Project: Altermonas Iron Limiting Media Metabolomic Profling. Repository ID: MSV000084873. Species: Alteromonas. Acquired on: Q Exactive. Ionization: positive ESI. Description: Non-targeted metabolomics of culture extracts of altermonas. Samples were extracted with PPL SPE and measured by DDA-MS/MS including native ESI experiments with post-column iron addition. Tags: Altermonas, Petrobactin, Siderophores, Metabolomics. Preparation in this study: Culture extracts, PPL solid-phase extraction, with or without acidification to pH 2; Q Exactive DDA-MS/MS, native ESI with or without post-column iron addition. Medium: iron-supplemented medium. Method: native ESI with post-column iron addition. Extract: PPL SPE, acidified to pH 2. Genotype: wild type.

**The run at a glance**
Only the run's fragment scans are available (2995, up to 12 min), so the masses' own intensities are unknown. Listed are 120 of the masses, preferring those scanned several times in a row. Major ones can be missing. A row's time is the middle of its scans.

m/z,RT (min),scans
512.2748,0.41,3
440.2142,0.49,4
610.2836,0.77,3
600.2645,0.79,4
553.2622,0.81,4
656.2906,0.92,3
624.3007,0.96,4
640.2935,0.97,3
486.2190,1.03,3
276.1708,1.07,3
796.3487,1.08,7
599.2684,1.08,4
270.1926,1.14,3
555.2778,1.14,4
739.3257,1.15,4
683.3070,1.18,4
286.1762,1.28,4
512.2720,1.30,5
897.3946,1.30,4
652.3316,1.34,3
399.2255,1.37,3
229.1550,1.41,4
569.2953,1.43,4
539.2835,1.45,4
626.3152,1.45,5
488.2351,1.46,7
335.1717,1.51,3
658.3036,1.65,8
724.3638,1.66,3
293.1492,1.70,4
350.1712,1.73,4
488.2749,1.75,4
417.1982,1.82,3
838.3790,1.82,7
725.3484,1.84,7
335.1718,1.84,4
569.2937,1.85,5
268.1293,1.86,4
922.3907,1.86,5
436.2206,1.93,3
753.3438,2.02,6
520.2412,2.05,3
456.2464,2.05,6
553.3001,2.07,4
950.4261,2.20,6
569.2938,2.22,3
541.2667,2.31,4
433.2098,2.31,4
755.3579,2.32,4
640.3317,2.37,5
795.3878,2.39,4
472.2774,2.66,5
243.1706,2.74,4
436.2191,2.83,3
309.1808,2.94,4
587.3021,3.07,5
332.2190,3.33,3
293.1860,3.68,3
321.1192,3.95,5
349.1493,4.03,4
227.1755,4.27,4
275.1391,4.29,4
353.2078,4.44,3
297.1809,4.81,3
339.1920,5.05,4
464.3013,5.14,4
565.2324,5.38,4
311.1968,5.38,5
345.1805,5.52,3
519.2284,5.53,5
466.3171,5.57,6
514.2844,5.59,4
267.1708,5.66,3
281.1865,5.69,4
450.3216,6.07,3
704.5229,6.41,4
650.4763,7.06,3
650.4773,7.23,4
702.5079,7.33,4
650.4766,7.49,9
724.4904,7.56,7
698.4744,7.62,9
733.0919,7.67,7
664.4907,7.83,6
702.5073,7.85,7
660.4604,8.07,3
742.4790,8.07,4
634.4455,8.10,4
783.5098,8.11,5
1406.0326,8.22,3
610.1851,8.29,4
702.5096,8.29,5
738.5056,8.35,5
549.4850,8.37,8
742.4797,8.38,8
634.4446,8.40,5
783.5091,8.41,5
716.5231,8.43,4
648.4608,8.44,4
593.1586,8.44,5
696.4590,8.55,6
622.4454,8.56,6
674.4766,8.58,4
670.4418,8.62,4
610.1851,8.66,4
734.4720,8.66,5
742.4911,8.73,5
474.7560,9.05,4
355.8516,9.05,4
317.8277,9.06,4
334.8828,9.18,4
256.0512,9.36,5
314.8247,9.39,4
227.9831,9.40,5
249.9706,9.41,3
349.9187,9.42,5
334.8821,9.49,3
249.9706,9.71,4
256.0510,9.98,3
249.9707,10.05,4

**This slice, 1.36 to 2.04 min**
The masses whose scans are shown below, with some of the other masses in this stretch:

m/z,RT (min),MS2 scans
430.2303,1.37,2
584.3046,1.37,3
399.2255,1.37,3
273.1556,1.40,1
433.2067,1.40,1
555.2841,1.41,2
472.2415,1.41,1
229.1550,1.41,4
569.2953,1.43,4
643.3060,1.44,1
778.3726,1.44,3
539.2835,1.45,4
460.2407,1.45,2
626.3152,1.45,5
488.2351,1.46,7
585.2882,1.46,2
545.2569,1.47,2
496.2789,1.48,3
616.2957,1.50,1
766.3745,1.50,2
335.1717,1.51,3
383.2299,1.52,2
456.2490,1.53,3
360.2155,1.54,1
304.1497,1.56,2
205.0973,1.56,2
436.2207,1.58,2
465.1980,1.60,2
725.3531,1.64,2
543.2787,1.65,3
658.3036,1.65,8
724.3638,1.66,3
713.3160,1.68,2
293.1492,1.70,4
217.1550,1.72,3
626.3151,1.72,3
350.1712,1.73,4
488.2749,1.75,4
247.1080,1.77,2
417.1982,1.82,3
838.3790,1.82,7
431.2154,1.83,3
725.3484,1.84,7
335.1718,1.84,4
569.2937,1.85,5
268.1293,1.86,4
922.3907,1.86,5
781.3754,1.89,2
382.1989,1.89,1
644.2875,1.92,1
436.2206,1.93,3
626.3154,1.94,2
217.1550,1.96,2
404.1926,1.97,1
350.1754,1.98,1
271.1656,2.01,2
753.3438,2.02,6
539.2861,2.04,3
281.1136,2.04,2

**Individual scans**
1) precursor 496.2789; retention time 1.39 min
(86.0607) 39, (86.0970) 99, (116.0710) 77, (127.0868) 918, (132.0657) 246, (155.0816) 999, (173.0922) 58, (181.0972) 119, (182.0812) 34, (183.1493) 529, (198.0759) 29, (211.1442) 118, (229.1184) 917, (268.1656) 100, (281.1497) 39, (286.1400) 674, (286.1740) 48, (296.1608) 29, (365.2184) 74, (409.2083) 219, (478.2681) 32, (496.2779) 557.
Ion C23H38N5O7+, likely [M+H]+ of C23H37N5O7; structure open. Class: Polypeptides.
Chance of each structure for C23H37N5O7 [M+H]+: CC(C)CC(NC(=O)C1CCCN1)C(=O)NCC(=O)N1CCCC1C(=O)N1CC(O)CC1C(=O)O (in silico) 0.08; CCC(C)C(NC(=O)C1CCCN1)C(=O)NCC(=O)N1CCCC1C(=O)N1CC(O)CC1C(=O)O (in silico) 0.03; something else 0.89
Peak assignments: 496.2779 C23H38N5O7+ precursor; 409.2083 C19H29N4O6+ loss of C4H9NO; 365.2184 C18H29N4O4+; 286.1400 C12H20N3O5+; 268.1656 C13H22N3O3+; 229.1184 C10H17N2O4+; 211.1442 C11H19N2O2+; 183.1493 C10H19N2O+; 181.0972 C9H13N2O2+; 173.0922 C7H13N2O3+; 155.0816 C7H11N2O2+; 132.0657 C5H10NO3+; 127.0868 C6H11N2O+; 116.0710 C5H10NO2+; 86.0970 C5H12N+

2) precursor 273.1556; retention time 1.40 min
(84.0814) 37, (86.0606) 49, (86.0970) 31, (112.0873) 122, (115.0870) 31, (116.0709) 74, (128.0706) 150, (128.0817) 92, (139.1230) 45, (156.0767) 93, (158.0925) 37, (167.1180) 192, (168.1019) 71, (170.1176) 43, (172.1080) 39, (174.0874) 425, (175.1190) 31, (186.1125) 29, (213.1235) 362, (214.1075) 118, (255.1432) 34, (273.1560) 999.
Ion C11H21N4O4+, likely [M+H]+ of C11H20N4O4; structure open. Class: Carboxylic acids and derivatives.
Peak assignments: 273.1560 C11H21N4O4+ precursor; 214.1075 C10H16NO4+ loss of CH5N3; 213.1235 C10H17N2O3+ loss of CH4N2O; 186.1125 C9H16NO3+ loss of C2H5N3O; 175.1190 C6H15N4O2+ loss of C5H6O2; 174.0874 C6H12N3O3+ loss of C5H9NO; 172.1080 C7H14N3O2+; 170.1176 C9H16NO2+; 168.1019 C9H14NO2+; 167.1180 C9H15N2O+; 158.0925 C6H12N3O2+; 156.0767 C6H10N3O2+; 139.1230 C8H15N2+; 128.0817 C5H10N3O+; 128.0706 C6H10NO2+; 116.0709 C5H10NO2+; 115.0870 C5H11N2O+; 112.0873 C5H10N3+; 86.0970 C5H12N+; 86.0606 C4H8NO+; 84.0814 C5H10N+

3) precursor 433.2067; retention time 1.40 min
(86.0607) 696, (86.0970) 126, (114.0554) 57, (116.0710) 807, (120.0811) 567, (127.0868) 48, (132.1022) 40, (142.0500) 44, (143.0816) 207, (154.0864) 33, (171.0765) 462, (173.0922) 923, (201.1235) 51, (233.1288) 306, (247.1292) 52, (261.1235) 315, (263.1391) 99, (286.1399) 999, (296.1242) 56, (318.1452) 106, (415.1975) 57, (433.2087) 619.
Ion C21H29N4O6+, likely [M+H]+ of C21H28N4O6; structure open. Class: Carboxylic acids and derivatives.
Chance of each structure for C21H28N4O6 [M+H]+: NC(Cc1ccccc1)C(=O)N1CC(O)CC1C(=O)NCC(=O)N1CCCC1C(=O)O (in silico) 0.22; something else 0.78
Peak assignments: 433.2087 C21H29N4O6+ precursor; 415.1975 C21H27N4O5+ loss of H2O; 318.1452 C16H20N3O4+; 296.1242 C13H18N3O5+; 286.1399 C12H20N3O5+; 263.1391 C14H19N2O3+; 261.1235 C14H17N2O3+; 247.1292 C10H19N2O5+; 233.1288 C13H17N2O2+; 201.1235 C9H17N2O3+; 173.0922 C7H13N2O3+; 171.0765 C7H11N2O3+; 143.0816 C6H11N2O2+; 142.0500 C6H8NO3+; 132.1022 C6H14NO2+; 127.0868 C6H11N2O+; 120.0811 C8H10N+; 116.0710 C5H10NO2+; 114.0554 C5H8NO2+; 86.0970 C5H12N+; 86.0607 C4H8NO+

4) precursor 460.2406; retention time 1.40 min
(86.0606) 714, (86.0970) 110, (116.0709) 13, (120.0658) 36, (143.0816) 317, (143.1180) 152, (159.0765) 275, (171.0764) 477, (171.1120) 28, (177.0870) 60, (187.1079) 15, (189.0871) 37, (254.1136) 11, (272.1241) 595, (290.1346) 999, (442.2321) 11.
Ion C19H34N5O8+, likely [M+H]+ of C19H33N5O8; structure open. Class: Carboxylic acids and derivatives.
Peak assignments: 290.1346 C11H20N3O6+; 272.1241 C11H18N3O5+; 177.0870 C6H13N2O4+; 171.0764 C7H11N2O3+; 159.0765 C6H11N2O3+; 143.1180 C7H15N2O+; 143.0816 C6H11N2O2+; 86.0970 C5H12N+; 86.0606 C4H8NO+

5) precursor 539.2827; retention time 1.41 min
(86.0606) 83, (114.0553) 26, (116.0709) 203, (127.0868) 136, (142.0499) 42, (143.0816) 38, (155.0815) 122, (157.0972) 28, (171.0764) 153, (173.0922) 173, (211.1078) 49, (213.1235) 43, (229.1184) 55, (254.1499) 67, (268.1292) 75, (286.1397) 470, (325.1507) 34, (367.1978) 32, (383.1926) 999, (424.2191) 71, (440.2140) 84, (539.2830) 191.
Ion C24H39N6O8+, likely [M+H]+ of C24H38N6O8; structure open. Class: Polypeptides.
Chance of each structure for C24H38N6O8 [M+H]+: CC(C)C(N)C(=O)NCC(=O)N1CCCC1C(=O)N1CC(O)CC1C(=O)NCC(=O)N1CCCC1C(=O)O (in silico) 0.19; something else 0.81
Peak assignments: 539.2830 C24H39N6O8+ precursor; 440.2140 C19H30N5O7+ loss of C5H9NO; 424.2191 C19H30N5O6+; 383.1926 C17H27N4O6+; 286.1397 C12H20N3O5+; 268.1292 C12H18N3O4+; 254.1499 C12H20N3O3+; 229.1184 C10H17N2O4+; 213.1235 C10H17N2O3+; 211.1078 C10H15N2O3+; 173.0922 C7H13N2O3+; 171.0764 C7H11N2O3+; 155.0815 C7H11N2O2+; 142.0499 C6H8NO3+; 127.0868 C6H11N2O+; 116.0709 C5H10NO2+; 86.0606 C4H8NO+

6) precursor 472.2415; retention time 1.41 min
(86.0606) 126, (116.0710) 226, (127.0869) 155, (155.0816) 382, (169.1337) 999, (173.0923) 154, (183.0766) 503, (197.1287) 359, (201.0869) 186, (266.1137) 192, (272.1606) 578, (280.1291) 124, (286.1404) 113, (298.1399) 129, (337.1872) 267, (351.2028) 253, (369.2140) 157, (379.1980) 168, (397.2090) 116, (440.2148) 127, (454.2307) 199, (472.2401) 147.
Ion C20H34N5O8+, likely [M+H]+ of C20H33N5O8; structure open. Class: Polypeptides.
Peak assignments: 472.2401 C20H34N5O8+ precursor; 454.2307 C20H32N5O7+ loss of H2O; 440.2148 C19H30N5O7+ loss of CH4O; 397.2090 C18H29N4O6+ loss of C2H5NO2; 379.1980 C18H27N4O5+ loss of C2H7NO3; 369.2140 C17H29N4O5+; 298.1399 C13H20N3O5+; 286.1404 C12H20N3O5+; 280.1291 C13H18N3O4+; 272.1606 C12H22N3O4+; 266.1137 C12H16N3O4+; 201.0869 C8H13N2O4+; 197.1287 C10H17N2O2+; 183.0766 C8H11N2O3+; 173.0923 C7H13N2O3+; 169.1337 C9H17N2O+; 155.0816 C7H11N2O2+; 127.0869 C6H11N2O+; 116.0710 C5H10NO2+; 86.0606 C4H8NO+

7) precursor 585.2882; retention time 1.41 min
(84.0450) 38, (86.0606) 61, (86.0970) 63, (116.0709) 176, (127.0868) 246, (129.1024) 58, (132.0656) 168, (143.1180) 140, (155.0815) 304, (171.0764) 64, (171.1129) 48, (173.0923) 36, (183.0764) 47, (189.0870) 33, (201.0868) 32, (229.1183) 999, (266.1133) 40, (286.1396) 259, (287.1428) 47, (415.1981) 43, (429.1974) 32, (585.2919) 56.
Ion C25H41N6O10+, likely [M+H]+ of C25H40N6O10; structure open. Class: Polypeptides.
Peak assignments: 585.2919 C25H41N6O10+ precursor; 415.1981 C20H31O9+; 286.1396 C12H20N3O5+; 266.1133 C12H16N3O4+; 229.1183 C10H17N2O4+; 183.0764 C8H11N2O3+; 171.1129 C8H15N2O2+; 171.0764 C7H11N2O3+; 155.0815 C7H11N2O2+; 143.1180 C7H15N2O+; 132.0656 C5H10NO3+; 129.1024 C6H13N2O+; 127.0868 C6H11N2O+; 116.0709 C5H10NO2+; 86.0970 C5H12N+; 86.0606 C4H8NO+

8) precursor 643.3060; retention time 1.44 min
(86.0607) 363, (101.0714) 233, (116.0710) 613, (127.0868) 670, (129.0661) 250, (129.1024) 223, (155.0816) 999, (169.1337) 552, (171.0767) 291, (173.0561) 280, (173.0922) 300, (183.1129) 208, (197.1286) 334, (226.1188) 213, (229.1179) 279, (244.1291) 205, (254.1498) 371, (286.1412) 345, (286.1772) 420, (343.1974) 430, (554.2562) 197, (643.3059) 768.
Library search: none. Formula: undetermined. Small ions: 173.0922 C7H13N2O3+, 173.0561 C6H9N2O4+, 171.0767 C7H11N2O3+, 169.1337 C9H17N2O+, 155.0816 C7H11N2O2+, 129.1024 C6H13N2O+, 129.0661 C5H9N2O2+, 127.0868 C6H11N2O+, 116.0710 C5H10NO2+, 101.0714 C4H9N2O+, 86.0607 C4H8NO+.

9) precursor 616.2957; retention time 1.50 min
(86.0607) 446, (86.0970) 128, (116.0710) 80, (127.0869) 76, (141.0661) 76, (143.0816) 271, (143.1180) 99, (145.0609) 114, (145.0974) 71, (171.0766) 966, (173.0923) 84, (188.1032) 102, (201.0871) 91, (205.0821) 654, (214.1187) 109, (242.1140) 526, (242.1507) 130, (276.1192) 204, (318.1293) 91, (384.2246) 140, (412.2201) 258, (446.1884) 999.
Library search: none. Formula: undetermined. Small ions: 173.0923 C7H13N2O3+, 171.0766 C7H11N2O3+, 145.0974 C6H13N2O2+, 145.0609 C5H9N2O3+, 143.1180 C7H15N2O+, 143.0816 C6H11N2O2+, 141.0661 C6H9N2O2+, 127.0869 C6H11N2O+, 116.0710 C5H10NO2+, 86.0970 C5H12N+, 86.0607 C4H8NO+.

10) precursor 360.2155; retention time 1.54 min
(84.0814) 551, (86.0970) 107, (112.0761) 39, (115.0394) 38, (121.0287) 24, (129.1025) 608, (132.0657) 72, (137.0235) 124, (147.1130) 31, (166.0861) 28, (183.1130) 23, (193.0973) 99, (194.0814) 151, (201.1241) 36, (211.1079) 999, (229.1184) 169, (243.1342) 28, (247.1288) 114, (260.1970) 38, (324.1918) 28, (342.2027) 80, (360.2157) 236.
Ion C16H30N3O6+, likely [M+H]+ of C16H29N3O6; structure open.
Peak assignments: 360.2157 C16H30N3O6+ precursor; 342.2027 C16H28N3O5+ loss of H2O; 247.1288 C10H19N2O5+; 229.1184 C10H17N2O4+; 211.1079 C10H15N2O3+; 194.0814 C10H12NO3+; 193.0973 C10H13N2O2+; 137.0235 C7H5O3+; 132.0657 C5H10NO3+; 129.1025 C6H13N2O+; 86.0970 C5H12N+; 84.0814 C5H10N+

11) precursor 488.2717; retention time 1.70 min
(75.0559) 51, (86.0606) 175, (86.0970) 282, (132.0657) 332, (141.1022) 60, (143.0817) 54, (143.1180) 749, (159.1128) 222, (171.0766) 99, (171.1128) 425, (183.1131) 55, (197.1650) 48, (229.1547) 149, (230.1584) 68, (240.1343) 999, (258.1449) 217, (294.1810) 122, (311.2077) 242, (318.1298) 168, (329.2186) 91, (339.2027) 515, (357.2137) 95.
Ion C21H38N5O8+, likely [M+H]+ of C21H37N5O8; structure open.
Peak assignments: 357.2137 C16H29N4O5+; 329.2186 C15H29N4O4+; 318.1298 C12H20N3O7+; 294.1810 C15H24N3O3+; 258.1449 C11H20N3O4+; 240.1343 C11H18N3O3+; 229.1547 C11H21N2O3+; 197.1650 C11H21N2O+; 183.1131 C9H15N2O2+; 171.1128 C8H15N2O2+; 171.0766 C7H11N2O3+; 159.1128 C7H15N2O2+; 143.1180 C7H15N2O+; 143.0817 C6H11N2O2+; 141.1022 C7H13N2O+; 132.0657 C5H10NO3+; 86.0970 C5H12N+; 86.0606 C4H8NO+; 75.0559 C2H7N2O+

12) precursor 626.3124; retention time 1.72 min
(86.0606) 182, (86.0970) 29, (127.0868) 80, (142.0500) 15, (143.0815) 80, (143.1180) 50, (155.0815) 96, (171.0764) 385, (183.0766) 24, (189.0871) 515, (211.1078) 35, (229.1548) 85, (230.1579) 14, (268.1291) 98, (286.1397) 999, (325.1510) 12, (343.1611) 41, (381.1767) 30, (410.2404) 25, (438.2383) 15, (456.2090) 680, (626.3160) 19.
Ion C27H44N7O10+, likely [M+H]+ of C27H43N7O10; structure open.
Peak assignments: 626.3160 C27H44N7O10+ precursor; 456.2090 C19H30N5O8+; 286.1397 C12H20N3O5+; 268.1291 C12H18N3O4+; 229.1548 C11H21N2O3+; 189.0871 C7H13N2O4+; 171.0764 C7H11N2O3+; 155.0815 C7H11N2O2+; 143.1180 C7H15N2O+; 143.0815 C6H11N2O2+; 127.0868 C6H11N2O+; 86.0606 C4H8NO+

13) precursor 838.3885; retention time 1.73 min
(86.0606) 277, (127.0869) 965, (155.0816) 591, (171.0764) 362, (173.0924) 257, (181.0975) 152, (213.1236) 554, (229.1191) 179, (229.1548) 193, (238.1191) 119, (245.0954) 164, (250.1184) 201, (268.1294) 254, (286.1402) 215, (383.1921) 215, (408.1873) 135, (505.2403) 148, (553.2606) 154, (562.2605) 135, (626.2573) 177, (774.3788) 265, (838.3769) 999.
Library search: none. Formula: undetermined. Small ions: 173.0924 C7H13N2O3+, 171.0764 C7H11N2O3+, 155.0816 C7H11N2O2+, 127.0869 C6H11N2O+, 86.0606 C4H8NO+.

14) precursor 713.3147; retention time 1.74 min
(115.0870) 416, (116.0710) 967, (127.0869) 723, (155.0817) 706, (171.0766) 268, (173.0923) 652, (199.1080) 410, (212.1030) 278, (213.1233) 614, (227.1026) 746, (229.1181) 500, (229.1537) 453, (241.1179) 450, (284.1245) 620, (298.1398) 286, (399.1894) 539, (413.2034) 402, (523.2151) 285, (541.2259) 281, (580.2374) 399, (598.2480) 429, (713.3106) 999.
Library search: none. Formula: undetermined. Small ions: 173.0923 C7H13N2O3+, 171.0766 C7H11N2O3+, 155.0817 C7H11N2O2+, 127.0869 C6H11N2O+, 116.0710 C5H10NO2+, 115.0870 C5H11N2O+.

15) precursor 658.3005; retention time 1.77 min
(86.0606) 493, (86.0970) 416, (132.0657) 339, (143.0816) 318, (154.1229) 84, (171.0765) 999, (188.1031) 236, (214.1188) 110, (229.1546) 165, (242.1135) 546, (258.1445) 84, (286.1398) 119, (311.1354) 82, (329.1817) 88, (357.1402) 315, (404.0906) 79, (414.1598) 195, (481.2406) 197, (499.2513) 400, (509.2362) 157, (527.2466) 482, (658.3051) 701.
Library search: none. Formula: undetermined. Small ions: 171.0765 C7H11N2O3+, 154.1229 C9H16NO+, 143.0816 C6H11N2O2+, 132.0657 C5H10NO3+, 86.0970 C5H12N+, 86.0606 C4H8NO+.

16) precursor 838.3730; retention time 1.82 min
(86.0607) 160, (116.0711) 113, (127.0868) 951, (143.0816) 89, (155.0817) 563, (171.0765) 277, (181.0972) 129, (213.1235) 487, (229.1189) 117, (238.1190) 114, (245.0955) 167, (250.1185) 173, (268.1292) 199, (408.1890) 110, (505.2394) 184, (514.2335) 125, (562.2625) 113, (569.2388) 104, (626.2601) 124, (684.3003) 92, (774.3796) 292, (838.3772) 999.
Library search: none. Formula: undetermined. Small ions: 171.0765 C7H11N2O3+, 155.0817 C7H11N2O2+, 143.0816 C6H11N2O2+, 127.0868 C6H11N2O+, 116.0711 C5H10NO2+, 86.0607 C4H8NO+.

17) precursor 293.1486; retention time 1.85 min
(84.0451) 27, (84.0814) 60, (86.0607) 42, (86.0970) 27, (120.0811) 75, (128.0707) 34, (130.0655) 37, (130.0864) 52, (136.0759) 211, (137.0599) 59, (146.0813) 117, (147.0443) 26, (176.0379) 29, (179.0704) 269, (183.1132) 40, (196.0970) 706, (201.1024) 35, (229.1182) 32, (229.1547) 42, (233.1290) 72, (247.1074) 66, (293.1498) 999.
Ion C15H21N2O4+, likely [M+H]+ of C15H20N2O4; structure open. Class: Carboxylic acids and derivatives.
Peak assignments: 293.1498 C15H21N2O4+ precursor; 247.1074 C13H15N2O3+ loss of C2H6O; 233.1290 C13H17N2O2+ loss of C2H4O2; 229.1182 C10H17N2O4+ loss of C5H4; 201.1024 C12H13N2O+ loss of C3H8O3; 196.0970 C10H14NO3+ loss of C5H7NO; 183.1132 C9H15N2O2+; 179.0704 C10H11O3+; 146.0813 C6H12NO3+; 137.0599 C8H9O2+; 136.0759 C8H10NO+; 130.0864 C6H12NO2+; 130.0655 C9H8N+; 128.0707 C6H10NO2+; 120.0811 C8H10N+; 86.0607 C4H8NO+; 84.0814 C5H10N+

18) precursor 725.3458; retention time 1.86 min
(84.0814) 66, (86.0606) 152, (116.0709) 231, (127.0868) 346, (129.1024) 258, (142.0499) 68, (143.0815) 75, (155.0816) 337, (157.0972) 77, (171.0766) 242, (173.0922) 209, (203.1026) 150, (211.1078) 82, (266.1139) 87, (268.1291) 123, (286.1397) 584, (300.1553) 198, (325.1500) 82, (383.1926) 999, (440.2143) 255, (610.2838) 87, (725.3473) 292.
Ion formula probably C31H49N8O12+. Another ion of the same compound would help confirm this.
Peak assignments: 725.3473 C31H49N8O12+ precursor; 610.2838 C26H40N7O10+; 300.1553 C13H22N3O5+; 286.1397 C12H20N3O5+; 268.1291 C12H18N3O4+; 266.1139 C12H16N3O4+; 211.1078 C10H15N2O3+; 203.1026 C8H15N2O4+; 173.0922 C7H13N2O3+; 171.0766 C7H11N2O3+; 157.0972 C7H13N2O2+; 155.0816 C7H11N2O2+; 143.0815 C6H11N2O2+; 142.0499 C6H8NO3+; 129.1024 C6H13N2O+; 127.0868 C6H11N2O+; 116.0709 C5H10NO2+; 86.0606 C4H8NO+; 84.0814 C5H10N+

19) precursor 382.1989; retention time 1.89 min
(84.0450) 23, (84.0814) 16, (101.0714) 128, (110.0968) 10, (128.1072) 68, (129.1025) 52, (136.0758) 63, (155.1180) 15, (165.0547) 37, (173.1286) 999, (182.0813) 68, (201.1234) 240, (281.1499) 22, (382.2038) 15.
[M+H]+ of C18H27N3O6; a weak lead is Thr-Val-Tyr, CC(C)C(NC(=O)C(N)C(C)O)C(=O)NC(Cc1ccc(O)cc1)C(=O)O or something close to it.
Chance of each structure for C18H27N3O6 [M+H]+: Thr-Val-Tyr, CC(C)C(NC(=O)C(N)C(C)O)C(=O)NC(Cc1ccc(O)cc1)C(=O)O 0.15; Val-Thr-Tyr, CC(C)C(N)C(=O)NC(C(=O)NC(Cc1ccc(O)cc1)C(=O)O)C(C)O 0.05; Ser-Ile-Tyr, CCC(C)C(NC(=O)C(N)CO)C(=O)NC(Cc1ccc(O)cc1)C(=O)O 0.05; something else 0.75
Peak assignments: 201.1234 C9H17N2O3+; 182.0813 C9H12NO3+; 173.1286 C8H17N2O2+; 136.0758 C8H10NO+; 129.1025 C6H13N2O+; 128.1072 C7H14NO+; 101.0714 C4H9N2O+

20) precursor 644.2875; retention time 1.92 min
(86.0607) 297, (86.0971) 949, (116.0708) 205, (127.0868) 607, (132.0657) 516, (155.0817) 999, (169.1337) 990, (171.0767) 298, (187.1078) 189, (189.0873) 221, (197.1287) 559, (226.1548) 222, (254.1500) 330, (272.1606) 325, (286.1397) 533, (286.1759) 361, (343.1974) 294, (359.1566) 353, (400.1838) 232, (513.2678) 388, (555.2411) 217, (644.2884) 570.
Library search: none. Formula candidates: C25H46N3O16+ 0.14. Small ions: 171.0767 C7H11N2O3+, 169.1337 C9H17N2O+, 155.0817 C7H11N2O2+, 132.0657 C5H10NO3+, 127.0868 C6H11N2O+, 116.0708 C5H10NO2+, 86.0971 C5H12N+, 86.0607 C4H8NO+.

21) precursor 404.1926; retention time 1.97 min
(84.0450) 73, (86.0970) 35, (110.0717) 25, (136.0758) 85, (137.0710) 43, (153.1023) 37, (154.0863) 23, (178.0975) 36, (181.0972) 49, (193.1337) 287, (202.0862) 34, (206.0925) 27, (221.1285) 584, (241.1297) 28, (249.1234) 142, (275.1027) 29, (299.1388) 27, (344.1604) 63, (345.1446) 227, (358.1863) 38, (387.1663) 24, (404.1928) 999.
Ion C19H26N5O5+, likely [M+H]+ of C19H25N5O5; structure open.
Peak assignments: 404.1928 C19H26N5O5+ precursor; 387.1663 C19H23N4O5+ loss of NH3; 345.1446 C18H21N2O5+ loss of CH5N3; 344.1604 C18H22N3O4+ loss of CH4N2O; 299.1388 C17H19N2O3+; 275.1027 C14H15N2O4+; 249.1234 C13H17N2O3+; 241.1297 C10H17N4O3+; 221.1285 C12H17N2O2+; 206.0925 C10H12N3O2+; 202.0862 C12H12NO2+; 193.1337 C11H17N2O+; 181.0972 C9H13N2O2+; 178.0975 C9H12N3O+; 153.1023 C8H13N2O+; 137.0710 C7H9N2O+; 136.0758 C8H10NO+; 110.0717 C5H8N3+; 86.0970 C5H12N+; 84.0450 C4H6NO+

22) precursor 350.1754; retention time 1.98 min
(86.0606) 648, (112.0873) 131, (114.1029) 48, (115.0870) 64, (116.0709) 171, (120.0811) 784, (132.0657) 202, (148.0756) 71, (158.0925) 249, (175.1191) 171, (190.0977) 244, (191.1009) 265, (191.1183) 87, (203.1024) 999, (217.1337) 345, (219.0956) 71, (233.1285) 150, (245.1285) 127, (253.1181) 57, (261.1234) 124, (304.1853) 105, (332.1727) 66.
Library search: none. Formula: undetermined. Small ions: 158.0925 C6H12N3O2+, 132.0657 C5H10NO3+, 120.0811 C8H10N+, 116.0709 C5H10NO2+, 115.0870 C5H11N2O+, 112.0873 C5H10N3+, 86.0606 C4H8NO+.

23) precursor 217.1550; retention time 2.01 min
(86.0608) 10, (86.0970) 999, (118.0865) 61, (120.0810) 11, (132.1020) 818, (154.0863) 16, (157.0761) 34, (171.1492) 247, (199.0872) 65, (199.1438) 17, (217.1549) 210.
Ion C10H21N2O3+, likely [M+H]+ of C10H20N2O3; structure open. Class: Carboxylic acids and derivatives.
Peak assignments: 217.1549 C10H21N2O3+ precursor; 171.1492 C9H19N2O+ loss of CH2O2; 132.1020 C6H14NO2+ loss of C4H7NO; 118.0865 C5H12NO2+ loss of C5H9NO; 86.0970 C5H12N+

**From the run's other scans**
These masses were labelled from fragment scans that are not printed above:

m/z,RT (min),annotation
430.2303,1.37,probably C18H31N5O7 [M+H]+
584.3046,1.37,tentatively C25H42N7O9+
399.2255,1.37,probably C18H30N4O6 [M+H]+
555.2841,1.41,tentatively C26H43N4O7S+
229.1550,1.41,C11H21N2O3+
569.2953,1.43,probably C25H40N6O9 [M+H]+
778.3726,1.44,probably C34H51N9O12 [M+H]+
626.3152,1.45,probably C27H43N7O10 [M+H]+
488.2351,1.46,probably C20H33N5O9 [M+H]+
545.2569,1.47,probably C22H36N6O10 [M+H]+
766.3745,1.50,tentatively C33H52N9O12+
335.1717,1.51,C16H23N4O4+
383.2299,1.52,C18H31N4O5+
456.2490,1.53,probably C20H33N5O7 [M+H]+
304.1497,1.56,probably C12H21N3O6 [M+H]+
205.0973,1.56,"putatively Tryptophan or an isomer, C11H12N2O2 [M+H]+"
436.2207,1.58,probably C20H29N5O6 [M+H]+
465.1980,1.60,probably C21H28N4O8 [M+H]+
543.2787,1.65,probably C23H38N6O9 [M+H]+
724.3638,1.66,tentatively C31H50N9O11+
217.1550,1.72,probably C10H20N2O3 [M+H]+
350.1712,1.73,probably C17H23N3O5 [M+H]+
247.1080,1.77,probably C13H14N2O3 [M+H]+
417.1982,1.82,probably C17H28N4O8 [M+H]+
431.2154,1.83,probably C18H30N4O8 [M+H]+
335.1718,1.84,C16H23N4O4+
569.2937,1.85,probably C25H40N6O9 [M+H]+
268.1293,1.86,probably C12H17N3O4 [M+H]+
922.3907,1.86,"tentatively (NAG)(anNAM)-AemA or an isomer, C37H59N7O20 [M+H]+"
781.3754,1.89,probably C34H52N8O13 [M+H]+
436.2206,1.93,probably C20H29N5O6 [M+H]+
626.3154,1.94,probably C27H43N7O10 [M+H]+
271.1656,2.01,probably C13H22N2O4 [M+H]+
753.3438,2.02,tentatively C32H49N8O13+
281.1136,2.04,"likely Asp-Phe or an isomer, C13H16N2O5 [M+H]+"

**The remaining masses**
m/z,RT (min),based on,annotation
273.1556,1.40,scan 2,probably C11H20N4O4 [M+H]+
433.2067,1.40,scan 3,probably C21H28N4O6 [M+H]+
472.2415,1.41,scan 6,probably C20H33N5O8 [M+H]+
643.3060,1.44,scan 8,unknown
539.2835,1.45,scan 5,probably C24H38N6O8 [M+H]+
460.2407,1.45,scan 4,probably C19H33N5O8 [M+H]+
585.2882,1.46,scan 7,probably C25H40N6O10 [M+H]+
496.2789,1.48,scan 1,probably C23H37N5O7 [M+H]+
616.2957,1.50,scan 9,unknown
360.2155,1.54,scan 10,probably C16H29N3O6 [M+H]+
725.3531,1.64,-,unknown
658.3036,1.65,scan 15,unknown
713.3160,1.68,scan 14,unknown
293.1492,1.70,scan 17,probably C15H20N2O4 [M+H]+
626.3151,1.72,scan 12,probably C27H43N7O10 [M+H]+
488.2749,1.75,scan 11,probably C21H37N5O8 [M+H]+
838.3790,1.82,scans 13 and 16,unknown
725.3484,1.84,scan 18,tentatively C31H49N8O12+
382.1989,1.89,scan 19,"tentatively Thr-Val-Tyr or an isomer, C18H27N3O6 [M+H]+"
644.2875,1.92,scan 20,unknown
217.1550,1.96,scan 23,probably C10H20N2O3 [M+H]+
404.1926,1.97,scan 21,probably C19H25N5O5 [M+H]+
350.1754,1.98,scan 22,unknown
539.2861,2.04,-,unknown